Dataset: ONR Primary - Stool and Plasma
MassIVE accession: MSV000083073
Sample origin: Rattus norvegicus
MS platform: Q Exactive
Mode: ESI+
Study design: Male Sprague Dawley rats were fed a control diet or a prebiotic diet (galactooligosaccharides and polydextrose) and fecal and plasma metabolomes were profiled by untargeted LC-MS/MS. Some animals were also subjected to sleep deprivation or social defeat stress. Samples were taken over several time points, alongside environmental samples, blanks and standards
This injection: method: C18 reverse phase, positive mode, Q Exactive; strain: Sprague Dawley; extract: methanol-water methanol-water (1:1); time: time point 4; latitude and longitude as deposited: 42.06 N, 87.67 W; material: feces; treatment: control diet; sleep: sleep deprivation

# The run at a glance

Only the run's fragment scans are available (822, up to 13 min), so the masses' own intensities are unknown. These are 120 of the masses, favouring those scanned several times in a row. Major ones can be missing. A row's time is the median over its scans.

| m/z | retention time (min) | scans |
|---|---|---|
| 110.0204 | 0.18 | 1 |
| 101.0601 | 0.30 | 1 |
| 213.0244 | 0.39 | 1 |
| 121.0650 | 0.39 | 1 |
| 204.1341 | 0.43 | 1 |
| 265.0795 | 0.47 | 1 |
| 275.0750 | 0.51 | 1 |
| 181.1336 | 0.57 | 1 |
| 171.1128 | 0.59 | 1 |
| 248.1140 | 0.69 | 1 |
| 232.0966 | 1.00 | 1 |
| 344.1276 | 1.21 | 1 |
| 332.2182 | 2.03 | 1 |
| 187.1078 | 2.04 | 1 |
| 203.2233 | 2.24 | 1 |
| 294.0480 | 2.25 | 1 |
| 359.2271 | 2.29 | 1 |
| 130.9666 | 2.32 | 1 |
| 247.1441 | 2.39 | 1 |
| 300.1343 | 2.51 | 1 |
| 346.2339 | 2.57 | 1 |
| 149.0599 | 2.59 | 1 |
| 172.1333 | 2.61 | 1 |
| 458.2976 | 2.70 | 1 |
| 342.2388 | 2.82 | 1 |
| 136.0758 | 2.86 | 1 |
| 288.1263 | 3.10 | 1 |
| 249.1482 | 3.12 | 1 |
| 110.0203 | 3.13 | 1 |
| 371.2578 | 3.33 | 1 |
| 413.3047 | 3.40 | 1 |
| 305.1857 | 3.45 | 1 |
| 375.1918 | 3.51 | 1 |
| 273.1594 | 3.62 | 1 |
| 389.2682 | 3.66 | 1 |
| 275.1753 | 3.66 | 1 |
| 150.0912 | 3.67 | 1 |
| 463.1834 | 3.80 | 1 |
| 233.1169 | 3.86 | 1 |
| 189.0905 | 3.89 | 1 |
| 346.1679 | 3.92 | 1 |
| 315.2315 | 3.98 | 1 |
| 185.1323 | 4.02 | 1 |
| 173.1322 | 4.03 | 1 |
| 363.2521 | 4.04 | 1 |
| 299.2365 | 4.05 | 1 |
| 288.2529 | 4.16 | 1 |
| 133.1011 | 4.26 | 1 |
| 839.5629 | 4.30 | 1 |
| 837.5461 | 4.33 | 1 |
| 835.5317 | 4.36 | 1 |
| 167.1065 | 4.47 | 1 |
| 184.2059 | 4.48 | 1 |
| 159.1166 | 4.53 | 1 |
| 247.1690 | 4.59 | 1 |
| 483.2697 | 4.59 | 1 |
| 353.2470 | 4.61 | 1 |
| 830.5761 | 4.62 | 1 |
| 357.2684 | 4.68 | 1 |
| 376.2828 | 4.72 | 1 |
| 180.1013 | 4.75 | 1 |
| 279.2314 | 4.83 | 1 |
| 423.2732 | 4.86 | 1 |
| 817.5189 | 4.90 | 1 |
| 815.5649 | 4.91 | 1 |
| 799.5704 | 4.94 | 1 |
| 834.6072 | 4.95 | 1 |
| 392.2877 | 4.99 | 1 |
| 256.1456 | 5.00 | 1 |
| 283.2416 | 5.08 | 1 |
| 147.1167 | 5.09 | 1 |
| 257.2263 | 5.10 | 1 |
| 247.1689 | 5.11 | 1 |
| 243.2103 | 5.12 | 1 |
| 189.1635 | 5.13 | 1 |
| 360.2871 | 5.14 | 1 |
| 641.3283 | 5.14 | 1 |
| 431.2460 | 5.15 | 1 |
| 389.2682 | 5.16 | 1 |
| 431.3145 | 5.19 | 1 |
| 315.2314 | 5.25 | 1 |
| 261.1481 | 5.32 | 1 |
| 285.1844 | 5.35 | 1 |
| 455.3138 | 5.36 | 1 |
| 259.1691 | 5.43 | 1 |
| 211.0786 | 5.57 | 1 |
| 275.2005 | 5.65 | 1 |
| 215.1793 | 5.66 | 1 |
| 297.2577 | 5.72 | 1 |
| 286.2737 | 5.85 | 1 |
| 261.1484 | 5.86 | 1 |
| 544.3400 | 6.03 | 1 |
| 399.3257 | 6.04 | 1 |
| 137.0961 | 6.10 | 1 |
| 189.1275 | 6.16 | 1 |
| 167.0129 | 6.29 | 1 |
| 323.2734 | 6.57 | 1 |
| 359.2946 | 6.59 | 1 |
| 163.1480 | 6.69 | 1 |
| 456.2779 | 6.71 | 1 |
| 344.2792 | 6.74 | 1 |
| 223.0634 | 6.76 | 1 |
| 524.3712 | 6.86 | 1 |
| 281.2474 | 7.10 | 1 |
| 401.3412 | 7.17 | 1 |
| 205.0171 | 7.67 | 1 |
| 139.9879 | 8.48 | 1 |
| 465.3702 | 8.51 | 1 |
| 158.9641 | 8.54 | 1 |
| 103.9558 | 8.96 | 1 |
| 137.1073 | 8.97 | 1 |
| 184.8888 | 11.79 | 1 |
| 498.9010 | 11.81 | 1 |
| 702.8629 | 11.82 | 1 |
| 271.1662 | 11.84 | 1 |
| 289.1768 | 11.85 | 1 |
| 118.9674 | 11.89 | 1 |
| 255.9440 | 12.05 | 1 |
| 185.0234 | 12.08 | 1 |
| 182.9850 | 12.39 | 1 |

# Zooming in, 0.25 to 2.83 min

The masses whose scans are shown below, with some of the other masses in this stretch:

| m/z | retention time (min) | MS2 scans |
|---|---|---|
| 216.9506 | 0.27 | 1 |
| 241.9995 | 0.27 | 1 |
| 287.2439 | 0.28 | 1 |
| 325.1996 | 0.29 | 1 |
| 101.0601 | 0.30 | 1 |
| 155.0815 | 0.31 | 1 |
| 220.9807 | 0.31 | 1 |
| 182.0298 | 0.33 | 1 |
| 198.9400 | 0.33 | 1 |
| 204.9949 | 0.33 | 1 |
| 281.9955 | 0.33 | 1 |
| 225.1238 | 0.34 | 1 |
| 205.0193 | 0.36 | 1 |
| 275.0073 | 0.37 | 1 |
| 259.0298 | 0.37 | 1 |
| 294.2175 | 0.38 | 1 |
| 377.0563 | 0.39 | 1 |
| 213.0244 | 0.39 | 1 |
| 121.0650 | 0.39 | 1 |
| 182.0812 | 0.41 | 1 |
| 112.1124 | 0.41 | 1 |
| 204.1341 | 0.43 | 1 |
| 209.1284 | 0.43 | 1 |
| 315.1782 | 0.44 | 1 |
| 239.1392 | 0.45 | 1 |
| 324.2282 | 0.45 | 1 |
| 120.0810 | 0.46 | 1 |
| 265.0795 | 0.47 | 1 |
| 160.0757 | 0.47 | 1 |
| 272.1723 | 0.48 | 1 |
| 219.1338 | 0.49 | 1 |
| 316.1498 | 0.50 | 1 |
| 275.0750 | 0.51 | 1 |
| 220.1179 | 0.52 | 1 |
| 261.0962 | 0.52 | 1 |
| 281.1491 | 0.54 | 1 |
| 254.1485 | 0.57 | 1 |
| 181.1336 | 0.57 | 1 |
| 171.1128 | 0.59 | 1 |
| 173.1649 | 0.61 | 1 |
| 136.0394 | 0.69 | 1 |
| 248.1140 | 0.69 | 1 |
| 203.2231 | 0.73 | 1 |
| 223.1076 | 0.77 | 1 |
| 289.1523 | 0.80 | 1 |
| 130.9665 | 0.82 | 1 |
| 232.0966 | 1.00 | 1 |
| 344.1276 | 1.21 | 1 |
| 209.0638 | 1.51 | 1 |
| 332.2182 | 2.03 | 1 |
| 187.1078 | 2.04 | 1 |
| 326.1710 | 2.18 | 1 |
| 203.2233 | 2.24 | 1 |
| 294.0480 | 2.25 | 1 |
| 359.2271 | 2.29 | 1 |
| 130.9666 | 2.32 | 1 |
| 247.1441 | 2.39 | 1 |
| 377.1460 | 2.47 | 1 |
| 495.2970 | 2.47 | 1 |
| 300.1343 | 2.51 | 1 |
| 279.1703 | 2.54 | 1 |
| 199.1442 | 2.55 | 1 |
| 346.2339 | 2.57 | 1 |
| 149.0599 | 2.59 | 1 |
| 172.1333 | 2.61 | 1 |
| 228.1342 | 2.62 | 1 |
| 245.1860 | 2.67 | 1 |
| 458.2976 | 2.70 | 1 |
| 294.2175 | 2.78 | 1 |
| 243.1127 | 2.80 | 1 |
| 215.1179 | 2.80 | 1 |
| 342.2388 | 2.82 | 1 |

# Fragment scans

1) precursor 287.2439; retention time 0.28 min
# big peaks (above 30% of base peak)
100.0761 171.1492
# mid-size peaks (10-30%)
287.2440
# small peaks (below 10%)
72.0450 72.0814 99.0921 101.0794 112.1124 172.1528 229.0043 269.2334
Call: Likely N1,N12-Diacetylspermine, CC(=O)NCCCNCCCCNCCCNC(C)=O (C14H30N4O2, [M+H]+). (p = 0.73). Class: Carboximidic acids and derivatives.
Structure candidates for C14H30N4O2 [M+H]+, most likely first:
N1,N12-Diacetylspermine, CC(=O)NCCCNCCCCNCCCNC(C)=O: 73%
none of these: 27%
Annotated peaks:
m/z 100.0761 C5H10NO+
m/z 171.1492 C9H19N2O+
m/z 287.2440 C14H31N4O2+ (precursor)

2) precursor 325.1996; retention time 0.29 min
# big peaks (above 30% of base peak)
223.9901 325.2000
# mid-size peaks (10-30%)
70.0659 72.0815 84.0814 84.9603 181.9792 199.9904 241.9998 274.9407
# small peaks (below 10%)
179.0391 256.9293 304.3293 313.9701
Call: Comes out with scan 1, and together they fit one molecule, C14H30N4O2, as [M+H]+ there and [M+K]+ here. So this ion is probably C14H30KN4O2+.

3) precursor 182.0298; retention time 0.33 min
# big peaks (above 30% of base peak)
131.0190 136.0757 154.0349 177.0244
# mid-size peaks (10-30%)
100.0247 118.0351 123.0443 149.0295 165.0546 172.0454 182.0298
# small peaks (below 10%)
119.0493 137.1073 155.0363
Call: Precursor loses CO to 154.0349.

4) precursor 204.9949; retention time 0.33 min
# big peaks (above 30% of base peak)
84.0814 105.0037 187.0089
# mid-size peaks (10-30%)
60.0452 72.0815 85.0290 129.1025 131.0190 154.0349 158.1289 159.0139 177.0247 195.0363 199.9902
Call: Unknown.

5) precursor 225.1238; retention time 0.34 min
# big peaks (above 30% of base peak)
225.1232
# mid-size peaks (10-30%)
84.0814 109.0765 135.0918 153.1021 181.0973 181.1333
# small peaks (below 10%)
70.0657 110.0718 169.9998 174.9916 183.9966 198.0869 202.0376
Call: Ion formula C11H17N2O3+; adduct and structure open. A better scan would help confirm this. (p = 0.92).
Annotated peaks:
m/z 70.0657 C4H8N+
m/z 84.0814 C5H10N+
m/z 109.0765 C6H9N2+
m/z 135.0918 C8H11N2+ (loss of C3H6O3)
m/z 153.1021 C8H13N2O+ (loss of C3H4O2)
m/z 181.0973 C9H13N2O2+ (loss of C2H4O)
m/z 181.1333 C10H17N2O+ (loss of CO2)
m/z 225.1232 C11H17N2O3+ (precursor)

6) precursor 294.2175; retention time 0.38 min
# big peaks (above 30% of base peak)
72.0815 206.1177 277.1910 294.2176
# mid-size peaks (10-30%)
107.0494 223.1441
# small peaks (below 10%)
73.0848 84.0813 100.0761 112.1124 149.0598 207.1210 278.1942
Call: Level 3: related to the [M+H]+ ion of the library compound, NCCCCNCCCNC(=O)C=Cc1ccccc1, with +H2O (+18.0106 Da). Ion formula C16H28N3O2+. Probably water added: a hydrated form, or a less dehydrated ion of the same compound; the site is not known. The scaffold is a hypothesis.
Annotated peaks:
m/z 72.0815 C4H10N+
m/z 112.1124 C7H14N+
m/z 149.0598 C9H9O2+
m/z 206.1177 C12H16NO2+ (loss of C4H12N2)
m/z 223.1441 C12H19N2O2+ (loss of C4H9N)
m/z 277.1910 C16H25N2O2+ (loss of NH3)
m/z 294.2176 C16H28N3O2+ (precursor)

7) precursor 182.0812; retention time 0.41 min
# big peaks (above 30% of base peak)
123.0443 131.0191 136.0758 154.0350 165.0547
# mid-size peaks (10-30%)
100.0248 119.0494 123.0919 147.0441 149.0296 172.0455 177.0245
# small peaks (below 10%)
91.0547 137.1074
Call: Ion formula C9H12NO3+; adduct and structure open. (p = 1.00). Class: Carboxylic acids and derivatives. Possibly formed in the source.
Annotated peaks:
m/z 91.0547 C7H7+ (loss of C2H5NO3)
m/z 119.0494 C8H7O+ (loss of CH5NO2)
m/z 123.0443 C7H7O2+ (loss of C2H5NO)
m/z 136.0758 C8H10NO+ (loss of CH2O2)
m/z 147.0441 C9H7O2+ (loss of H2O + NH3)
m/z 165.0547 C9H9O3+ (loss of NH3)

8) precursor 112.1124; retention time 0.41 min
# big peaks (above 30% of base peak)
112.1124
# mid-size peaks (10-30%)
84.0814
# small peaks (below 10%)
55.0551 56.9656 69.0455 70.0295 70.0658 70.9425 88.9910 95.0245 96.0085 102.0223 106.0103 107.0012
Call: Ion formula C7H14N+; adduct and structure open. (p = 0.99).
Annotated peaks:
m/z 55.0551 C4H7+ (loss of C3H7N)
m/z 70.0658 C4H8N+ (loss of C3H6)
m/z 84.0814 C5H10N+ (loss of C2H4)
m/z 112.1124 C7H14N+ (precursor)

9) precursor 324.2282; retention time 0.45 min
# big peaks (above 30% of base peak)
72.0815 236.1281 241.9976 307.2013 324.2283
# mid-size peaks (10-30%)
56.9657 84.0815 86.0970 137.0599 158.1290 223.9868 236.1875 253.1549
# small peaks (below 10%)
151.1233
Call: C17H30N3O3+; most likely C17H29N3O3 as [M+H]+. No structure assigned. A better scan would help confirm this. (p = 0.90).
Structure candidates for C17H29N3O3 [M+H]+, most likely first:
COc1cc(CCC(=O)NCCCCNCCCN)ccc1O (in silico): 7%
COc1cc(CCC(=O)NCCCNCCCCN)ccc1O (in silico): 5%
none of these: 88%
Annotated peaks:
m/z 72.0815 C4H10N+
m/z 84.0815 C5H10N+
m/z 86.0970 C5H12N+
m/z 137.0599 C8H9O2+
m/z 151.1233 C9H15N2+
m/z 158.1290 C7H16N3O+
m/z 236.1281 C13H18NO3+ (loss of C4H12N2)
m/z 253.1549 C13H21N2O3+ (loss of C4H9N)
m/z 307.2013 C17H27N2O3+ (loss of NH3)
m/z 324.2283 C17H30N3O3+ (precursor)

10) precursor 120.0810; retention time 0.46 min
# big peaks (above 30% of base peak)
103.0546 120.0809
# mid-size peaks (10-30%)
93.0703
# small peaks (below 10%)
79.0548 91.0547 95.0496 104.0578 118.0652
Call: Ion formula C8H10N+; adduct and structure open. (p = 1.00).
Annotated peaks:
m/z 91.0547 C7H7+ (loss of CH3N)
m/z 93.0703 C7H9+ (loss of HCN)
m/z 103.0546 C8H7+ (loss of NH3)
m/z 120.0809 C8H10N+ (precursor)

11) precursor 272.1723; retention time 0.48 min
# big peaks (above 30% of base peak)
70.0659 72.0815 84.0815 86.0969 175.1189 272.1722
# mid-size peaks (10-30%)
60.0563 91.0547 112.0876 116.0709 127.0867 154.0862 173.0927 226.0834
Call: C11H22N5O3+; most likely C11H21N5O3 as [M+H]+. No structure assigned. (p = 0.94).
Structure candidates for C11H21N5O3 [M+H]+, most likely first:
NC(N)=NCCCC(N)C(=O)N1CCCC1C(=O)O: 8%
Prolylarginine, N=C(N)NCCCC(NC(=O)C1CCCN1)C(=O)O: 4%
none of these: 88%
Annotated peaks:
m/z 70.0659 C4H8N+
m/z 72.0815 C4H10N+
m/z 84.0815 C5H10N+
m/z 86.0969 C5H12N+
m/z 91.0547 C7H7+
m/z 112.0876 C5H10N3+
m/z 116.0709 C5H10NO2+
m/z 127.0867 C6H11N2O+
m/z 154.0862 C8H12NO2+
m/z 173.0927 C7H13N2O3+ (loss of C4H9N3)
m/z 175.1189 C6H15N4O2+ (loss of C5H7NO)
m/z 272.1722 C11H22N5O3+ (precursor)

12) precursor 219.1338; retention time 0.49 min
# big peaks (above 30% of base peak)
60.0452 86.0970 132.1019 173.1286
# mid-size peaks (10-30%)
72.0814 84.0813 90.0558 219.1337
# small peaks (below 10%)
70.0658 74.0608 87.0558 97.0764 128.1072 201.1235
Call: [M+H]+ of Serylleucine (C9H18N2O4); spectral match. CC(C)CC(NC(=O)C(N)CO)C(=O)O Ambiguous: Ser-Ile (CCC(C)C(NC(=O)C(N)CO)C(=O)O) fits too. Compound class: Carboxylic acids and derivatives.
Annotated peaks:
m/z 60.0452 C2H6NO+
m/z 70.0658 C4H8N+
m/z 72.0814 C4H10N+
m/z 74.0608 C3H8NO+
m/z 84.0813 C5H10N+
m/z 86.0970 C5H12N+
m/z 87.0558 C3H7N2O+
m/z 128.1072 C7H14NO+ (loss of C2H5NO3)
m/z 132.1019 C6H14NO2+ (loss of C3H5NO2)
m/z 173.1286 C8H17N2O2+ (loss of CH2O2)
m/z 201.1235 C9H17N2O3+ (loss of H2O)
m/z 219.1337 C9H19N2O4+ (precursor)

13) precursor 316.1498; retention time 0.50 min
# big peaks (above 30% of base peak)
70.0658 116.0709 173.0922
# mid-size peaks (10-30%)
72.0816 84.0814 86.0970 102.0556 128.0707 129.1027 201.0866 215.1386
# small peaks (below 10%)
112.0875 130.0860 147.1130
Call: C13H22N3O6+; most likely C13H21N3O6 as [M+H]+. No structure assigned. (p = 0.93).
Annotated peaks:
m/z 70.0658 C4H8N+
m/z 72.0816 C4H10N+
m/z 84.0814 C5H10N+
m/z 86.0970 C5H12N+
m/z 102.0556 C4H8NO2+
m/z 112.0875 C5H10N3+
m/z 116.0709 C5H10NO2+
m/z 128.0707 C6H10NO2+
m/z 129.1027 C6H13N2O+
m/z 130.0860 C6H12NO2+
m/z 147.1130 C6H15N2O2+
m/z 173.0922 C7H13N2O3+
m/z 201.0866 C8H13N2O4+
m/z 215.1386 C10H19N2O3+

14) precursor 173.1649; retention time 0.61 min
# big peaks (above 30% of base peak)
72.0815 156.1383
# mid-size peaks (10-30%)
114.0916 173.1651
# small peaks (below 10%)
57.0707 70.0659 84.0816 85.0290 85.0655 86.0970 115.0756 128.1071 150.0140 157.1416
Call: C9H21N2O+; most likely C9H20N2O as [M+H]+. No structure assigned. (p = 0.98).
Annotated peaks:
m/z 57.0707 C4H9+
m/z 70.0659 C4H8N+
m/z 72.0815 C4H10N+
m/z 85.0655 C5H9O+ (loss of C4H12N2)
m/z 86.0970 C5H12N+ (loss of C4H9NO)
m/z 114.0916 C6H12NO+ (loss of C3H9N)
m/z 128.1071 C7H14NO+ (loss of C2H7N)
m/z 156.1383 C9H18NO+ (loss of NH3)
m/z 173.1651 C9H21N2O+ (precursor)

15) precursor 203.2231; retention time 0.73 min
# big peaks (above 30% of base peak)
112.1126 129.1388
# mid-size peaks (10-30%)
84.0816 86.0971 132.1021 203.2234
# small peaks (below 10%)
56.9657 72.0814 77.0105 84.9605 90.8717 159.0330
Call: Tentatively Spermine, NCCCNCCCCNCCCN (C10H26N4, [M+H]+). The call may need more than this one scan. (p = 0.56).
Structure candidates for C10H26N4 [M+H]+, most likely first:
Spermine, NCCCNCCCCNCCCN: 56%
none of these: 44%
Annotated peaks:
m/z 72.0814 C4H10N+
m/z 84.0816 C5H10N+
m/z 86.0971 C5H12N+
m/z 129.1388 C7H17N2+ (loss of C3H10N2)
m/z 203.2234 C10H27N4+ (precursor)

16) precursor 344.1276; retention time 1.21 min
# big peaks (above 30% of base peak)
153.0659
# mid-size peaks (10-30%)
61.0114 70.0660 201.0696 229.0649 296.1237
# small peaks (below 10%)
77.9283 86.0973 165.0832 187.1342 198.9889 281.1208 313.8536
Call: Small ions: 153.0659 C7H9N2O2+. Formula candidates: C14H22N3O5S+, score 0.19.

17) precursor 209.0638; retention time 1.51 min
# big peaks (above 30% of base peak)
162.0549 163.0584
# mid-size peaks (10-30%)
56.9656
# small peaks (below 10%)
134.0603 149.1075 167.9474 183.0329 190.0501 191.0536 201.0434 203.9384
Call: C10H10NO4+; most likely C10H9NO4 as [M+H]+. No structure assigned. The selected precursor is its M+1 isotope peak. (p = 0.88)

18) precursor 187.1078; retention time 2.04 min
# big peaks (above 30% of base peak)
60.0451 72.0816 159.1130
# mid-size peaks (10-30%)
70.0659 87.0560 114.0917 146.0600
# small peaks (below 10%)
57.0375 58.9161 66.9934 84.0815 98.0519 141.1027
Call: Ion formula C8H15N2O3+; adduct and structure open. (p = 1.00).
Annotated peaks:
m/z 60.0451 C2H6NO+
m/z 70.0659 C4H8N+
m/z 72.0816 C4H10N+
m/z 84.0815 C5H10N+
m/z 87.0560 C3H7N2O+
m/z 114.0917 C6H12NO+ (loss of C2H3NO2)
m/z 141.1027 C7H13N2O+ (loss of CH2O2)
m/z 159.1130 C7H15N2O2+ (loss of CO)

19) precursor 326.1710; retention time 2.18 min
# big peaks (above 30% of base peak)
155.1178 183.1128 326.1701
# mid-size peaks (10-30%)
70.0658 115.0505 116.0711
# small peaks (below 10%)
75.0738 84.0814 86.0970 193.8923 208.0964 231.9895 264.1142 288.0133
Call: Ion formula C15H24N3O5+; adduct and structure open. (p = 0.91). Class: Carboxylic acids and derivatives. A better scan would help confirm this.
Annotated peaks:
m/z 70.0658 C4H8N+
m/z 84.0814 C5H10N+
m/z 86.0970 C5H12N+
m/z 115.0505 C4H7N2O2+
m/z 116.0711 C5H10NO2+
m/z 155.1178 C8H15N2O+
m/z 183.1128 C9H15N2O2+
m/z 208.0964 C11H14NO3+
m/z 326.1701 C15H24N3O5+ (precursor)

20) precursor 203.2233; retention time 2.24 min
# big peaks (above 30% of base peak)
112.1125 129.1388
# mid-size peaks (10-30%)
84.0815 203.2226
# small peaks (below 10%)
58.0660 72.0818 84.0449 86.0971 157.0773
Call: Spermine, C10H26N4, [M+H]+, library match (level 2). SMILES C(CCNCCCN)CNCCCN. Compound class: Organic nitrogen compounds > Organonitrogen compounds.
Annotated peaks:
m/z 58.0660 C3H8N+
m/z 72.0818 C4H10N+
m/z 84.0815 C5H10N+
m/z 129.1388 C7H17N2+ (loss of C3H10N2)
m/z 203.2226 C10H27N4+ (precursor)

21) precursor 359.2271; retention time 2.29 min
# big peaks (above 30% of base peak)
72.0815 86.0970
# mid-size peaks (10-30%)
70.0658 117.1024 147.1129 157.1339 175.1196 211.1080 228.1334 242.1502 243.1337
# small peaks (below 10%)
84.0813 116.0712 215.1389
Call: C16H31N4O5+; most likely C16H30N4O5 as [M+H]+. No structure assigned. (p = 0.95).
Structure candidates for C16H30N4O5 [M+H]+, most likely first:
Val-Gln-Ile, CCC(C)C(NC(=O)C(CCC(N)=O)NC(=O)C(N)C(C)C)C(=O)O: 15%
Val-Gln-Leu, CC(C)CC(NC(=O)C(CCC(N)=O)NC(=O)C(N)C(C)C)C(=O)O: 13%
none of these: 72%
Annotated peaks:
m/z 70.0658 C4H8N+
m/z 72.0815 C4H10N+
m/z 84.0813 C5H10N+
m/z 86.0970 C5H12N+
m/z 116.0712 C5H10NO2+
m/z 117.1024 C5H13N2O+
m/z 147.1129 C6H15N2O2+
m/z 157.1339 C8H17N2O+
m/z 175.1196 C6H15N4O2+
m/z 211.1080 C10H15N2O3+
m/z 215.1389 C10H19N2O3+
m/z 242.1502 C11H20N3O3+
m/z 243.1337 C11H19N2O4+

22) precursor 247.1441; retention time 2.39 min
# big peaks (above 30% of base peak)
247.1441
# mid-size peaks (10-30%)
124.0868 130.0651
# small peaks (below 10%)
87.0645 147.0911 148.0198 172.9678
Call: Best ion formula, uncertain: C14H19N2O2+.

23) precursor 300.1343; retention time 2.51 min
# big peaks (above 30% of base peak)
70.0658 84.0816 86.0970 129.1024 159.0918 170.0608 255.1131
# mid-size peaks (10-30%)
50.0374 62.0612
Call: Best formula C16H17N3O3 as [M+H]+; not identified further.
Annotated peaks:
m/z 70.0658 C4H8N+
m/z 84.0816 C5H10N+
m/z 86.0970 C5H12N+
m/z 129.1024 C6H13N2O+
m/z 159.0918 C10H11N2+
m/z 170.0608 C11H8NO+
m/z 255.1131 C15H15N2O2+ (loss of CH3NO)

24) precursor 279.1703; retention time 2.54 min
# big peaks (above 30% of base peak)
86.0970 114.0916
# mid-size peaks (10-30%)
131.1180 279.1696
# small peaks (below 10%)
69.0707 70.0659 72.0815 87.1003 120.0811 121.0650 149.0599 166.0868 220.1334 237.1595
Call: C15H23N2O3+; most likely C15H22N2O3 as [M+H]+. No structure assigned. (p = 0.93). Class: Carboxylic acids and derivatives.
Structure candidates for C15H22N2O3 [M+H]+, most likely first:
H-Ile-Phe, CCC(C)C(N)C(=O)NC(Cc1ccccc1)C(=O)O: 16%
H-Leu-Phe-OH, CC(C)CC(N)C(=O)NC(Cc1ccccc1)C(=O)O: 12%
none of these: 72%
Annotated peaks:
m/z 69.0707 C5H9+
m/z 70.0659 C4H8N+
m/z 72.0815 C4H10N+
m/z 86.0970 C5H12N+
m/z 114.0916 C6H12NO+
m/z 121.0650 C8H9O+
m/z 131.1180 C6H15N2O+
m/z 166.0868 C9H12NO2+
m/z 220.1334 C13H18NO2+ (loss of C2H5NO)
m/z 279.1696 C15H23N2O3+ (precursor)

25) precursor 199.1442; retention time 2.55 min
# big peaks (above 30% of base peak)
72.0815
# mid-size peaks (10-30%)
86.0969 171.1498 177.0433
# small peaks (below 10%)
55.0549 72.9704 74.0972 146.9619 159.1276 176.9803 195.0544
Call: Ion formula C10H19N2O2+; adduct and structure open. (p = 1.00).
Structure candidates, most likely first:
3,6-Diisopropylpiperazine-2,5-dione, CC(C)C1NC(=O)C(C(C)C)NC1=O as [M+H]+: 18%
3-propan-2-yl-6-propylpiperazine-2,5-dione, CCCC1NC(=O)C(C(C)C)NC1=O as [M+H]+: 4%
Valylvaline, CC(C)C(N)C(=O)NC(C(=O)O)C(C)C as [M+H-H2O]+: 4%
none of these: 74%
Annotated peaks:
m/z 72.0815 C4H10N+
m/z 86.0969 C5H12N+
m/z 171.1498 C9H19N2O+ (loss of CO)

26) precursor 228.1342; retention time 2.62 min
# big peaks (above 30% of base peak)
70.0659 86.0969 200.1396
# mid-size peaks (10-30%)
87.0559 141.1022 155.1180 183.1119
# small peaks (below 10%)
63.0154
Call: Best ion formula, uncertain: C10H18N3O3+. This ion alone may not settle the call. (p = 0.64).
Annotated peaks:
m/z 70.0659 C4H8N+
m/z 86.0969 C5H12N+
m/z 87.0559 C3H7N2O+
m/z 141.1022 C7H13N2O+ (loss of C3H5NO2)
m/z 155.1180 C8H15N2O+ (loss of C2H3NO2)
m/z 200.1396 C9H18N3O2+ (loss of CO)

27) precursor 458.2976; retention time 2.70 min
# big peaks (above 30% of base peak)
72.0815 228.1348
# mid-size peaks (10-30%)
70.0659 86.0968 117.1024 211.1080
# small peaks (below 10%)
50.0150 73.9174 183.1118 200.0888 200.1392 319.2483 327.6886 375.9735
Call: C21H40N5O6+; most likely C21H39N5O6 as [M+H]+. No structure assigned. (p = 0.97).
Structure candidates for C21H39N5O6 [M+H]+, most likely first:
CC(C)CC(NC(=O)C(NC(=O)C(CCC(N)=O)NC(=O)C(N)C(C)C)C(C)C)C(=O)O (in silico): 7%
CCC(C)C(NC(=O)C(NC(=O)C(CCC(N)=O)NC(=O)C(N)C(C)C)C(C)C)C(=O)O (in silico): 3%
none of these: 90%
Annotated peaks:
m/z 70.0659 C4H8N+
m/z 72.0815 C4H10N+
m/z 86.0968 C5H12N+
m/z 117.1024 C5H13N2O+
m/z 200.0888 C4H14N3O6+
m/z 200.1392 C9H18N3O2+
m/z 211.1080 C10H15N2O3+
m/z 228.1348 C10H18N3O3+
m/z 319.2483 C17H35O5+

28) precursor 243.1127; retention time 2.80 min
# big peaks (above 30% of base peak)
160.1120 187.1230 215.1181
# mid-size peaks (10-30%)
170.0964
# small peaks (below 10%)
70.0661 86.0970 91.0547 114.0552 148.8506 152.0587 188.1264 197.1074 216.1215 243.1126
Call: Ion formula C14H15N2O2+; adduct and structure open. (p = 0.99).
Annotated peaks:
m/z 91.0547 C7H7+
m/z 160.1120 C11H14N+ (loss of C3HNO2)
m/z 170.0964 C12H12N+ (loss of C2H3NO2)
m/z 187.1230 C12H15N2+ (loss of C2O2)
m/z 197.1074 C13H13N2+ (loss of CH2O2)
m/z 215.1181 C13H15N2O+ (loss of CO)
m/z 243.1126 C14H15N2O2+ (precursor)

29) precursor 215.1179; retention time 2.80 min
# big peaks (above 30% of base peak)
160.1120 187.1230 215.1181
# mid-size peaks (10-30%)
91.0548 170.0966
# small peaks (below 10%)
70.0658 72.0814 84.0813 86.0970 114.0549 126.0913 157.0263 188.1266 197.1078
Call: Ion formula C13H15N2O+; adduct and structure open. (p = 0.97).
Annotated peaks:
m/z 70.0658 C4H8N+
m/z 72.0814 C4H10N+
m/z 84.0813 C5H10N+
m/z 91.0548 C7H7+
m/z 126.0913 C7H12NO+ (loss of C6H3N)
m/z 160.1120 C11H14N+ (loss of C2HNO)
m/z 170.0966 C12H12N+ (loss of CH3NO)
m/z 187.1230 C12H15N2+ (loss of CO)
m/z 197.1078 C13H13N2+ (loss of H2O)
m/z 215.1181 C13H15N2O+ (precursor)

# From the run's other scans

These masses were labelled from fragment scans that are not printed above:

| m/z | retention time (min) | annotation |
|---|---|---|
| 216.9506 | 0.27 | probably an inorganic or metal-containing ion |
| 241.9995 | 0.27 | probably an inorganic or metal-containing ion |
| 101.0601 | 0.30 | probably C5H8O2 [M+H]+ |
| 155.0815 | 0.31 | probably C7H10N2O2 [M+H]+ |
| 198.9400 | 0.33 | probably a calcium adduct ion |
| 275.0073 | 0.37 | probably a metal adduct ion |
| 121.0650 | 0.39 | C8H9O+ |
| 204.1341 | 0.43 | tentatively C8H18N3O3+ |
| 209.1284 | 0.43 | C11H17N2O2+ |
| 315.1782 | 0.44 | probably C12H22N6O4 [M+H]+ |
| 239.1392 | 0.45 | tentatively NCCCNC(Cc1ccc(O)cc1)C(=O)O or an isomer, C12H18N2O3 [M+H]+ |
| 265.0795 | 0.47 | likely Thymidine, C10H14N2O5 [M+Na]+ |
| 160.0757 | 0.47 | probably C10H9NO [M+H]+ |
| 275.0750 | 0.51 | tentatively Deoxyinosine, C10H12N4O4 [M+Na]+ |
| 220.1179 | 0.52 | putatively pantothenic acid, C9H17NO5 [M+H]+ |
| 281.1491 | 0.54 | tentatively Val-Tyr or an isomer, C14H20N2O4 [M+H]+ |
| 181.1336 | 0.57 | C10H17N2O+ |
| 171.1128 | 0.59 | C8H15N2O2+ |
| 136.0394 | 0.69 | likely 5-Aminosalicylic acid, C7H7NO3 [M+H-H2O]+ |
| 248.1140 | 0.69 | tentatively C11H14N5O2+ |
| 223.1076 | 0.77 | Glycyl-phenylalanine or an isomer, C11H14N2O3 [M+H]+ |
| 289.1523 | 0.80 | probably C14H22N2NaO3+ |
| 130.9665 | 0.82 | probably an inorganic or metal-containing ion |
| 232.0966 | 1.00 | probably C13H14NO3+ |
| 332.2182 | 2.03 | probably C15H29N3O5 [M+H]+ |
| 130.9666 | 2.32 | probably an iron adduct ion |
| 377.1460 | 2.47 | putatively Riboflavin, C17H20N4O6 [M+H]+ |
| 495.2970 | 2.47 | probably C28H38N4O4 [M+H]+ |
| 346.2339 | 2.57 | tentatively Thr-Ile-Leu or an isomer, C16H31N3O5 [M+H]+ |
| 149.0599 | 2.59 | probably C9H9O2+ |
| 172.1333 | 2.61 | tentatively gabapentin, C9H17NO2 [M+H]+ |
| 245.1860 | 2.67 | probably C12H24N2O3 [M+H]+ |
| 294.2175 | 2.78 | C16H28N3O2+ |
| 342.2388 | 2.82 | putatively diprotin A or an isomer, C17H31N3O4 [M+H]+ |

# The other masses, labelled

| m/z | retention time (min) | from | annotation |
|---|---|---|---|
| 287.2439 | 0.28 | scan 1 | likely N1,N12-Diacetylspermine, C14H30N4O2 [M+H]+ |
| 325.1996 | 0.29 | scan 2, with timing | probably [M+K]+ of the molecule that gives 287.2439 (likely N1,N12-Diacetylspermine) |
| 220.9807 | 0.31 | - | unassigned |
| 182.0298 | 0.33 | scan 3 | unassigned |
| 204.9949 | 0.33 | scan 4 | unassigned |
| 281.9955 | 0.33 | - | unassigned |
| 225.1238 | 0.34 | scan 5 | probably C11H17N2O3+ |
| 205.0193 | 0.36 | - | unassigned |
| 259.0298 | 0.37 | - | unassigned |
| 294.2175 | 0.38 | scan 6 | C16H28N3O2+ |
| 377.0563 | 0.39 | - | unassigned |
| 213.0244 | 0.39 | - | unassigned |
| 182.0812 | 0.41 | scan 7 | C9H12NO3+ |
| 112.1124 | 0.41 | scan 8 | C7H14N+ |
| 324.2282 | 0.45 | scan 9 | probably C17H29N3O3 [M+H]+ |
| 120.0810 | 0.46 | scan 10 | C8H10N+ |
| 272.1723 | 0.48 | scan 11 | probably C11H21N5O3 [M+H]+ |
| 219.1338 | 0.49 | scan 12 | putatively Serylleucine or an isomer, C9H18N2O4 [M+H]+ |
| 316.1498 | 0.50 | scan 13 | probably C13H21N3O6 [M+H]+ |
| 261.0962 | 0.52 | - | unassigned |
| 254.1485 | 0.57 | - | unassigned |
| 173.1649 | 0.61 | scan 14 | probably C9H20N2O [M+H]+ |
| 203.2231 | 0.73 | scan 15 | tentatively Spermine, C10H26N4 [M+H]+ |
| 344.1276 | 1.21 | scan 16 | unassigned |
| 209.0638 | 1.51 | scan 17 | perhaps an isotope peak of C10H10NO4+ |
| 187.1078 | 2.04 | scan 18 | C8H15N2O3+ |
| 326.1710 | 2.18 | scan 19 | probably C15H24N3O5+ |
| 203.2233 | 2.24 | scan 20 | putatively Spermine, C10H26N4 [M+H]+ |
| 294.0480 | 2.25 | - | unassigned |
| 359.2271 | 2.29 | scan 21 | probably C16H30N4O5 [M+H]+ |
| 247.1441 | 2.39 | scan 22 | tentatively C14H19N2O2+ |
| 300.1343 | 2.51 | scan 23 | probably C16H17N3O3 [M+H]+ |
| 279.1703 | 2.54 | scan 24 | probably C15H22N2O3 [M+H]+ |
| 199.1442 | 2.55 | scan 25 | C10H19N2O2+ |
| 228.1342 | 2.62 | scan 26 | tentatively C10H18N3O3+ |
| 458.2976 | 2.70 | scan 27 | probably C21H39N5O6 [M+H]+ |
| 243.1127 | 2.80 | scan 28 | C14H15N2O2+ |
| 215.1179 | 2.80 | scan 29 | C13H15N2O+ |

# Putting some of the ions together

- At 0.28 min, 2 masses probably come from one molecule, likely N1,N12-Diacetylspermine (C14H30N4O2): 287.2439 [M+H]+ and 325.1996 [M+K]+.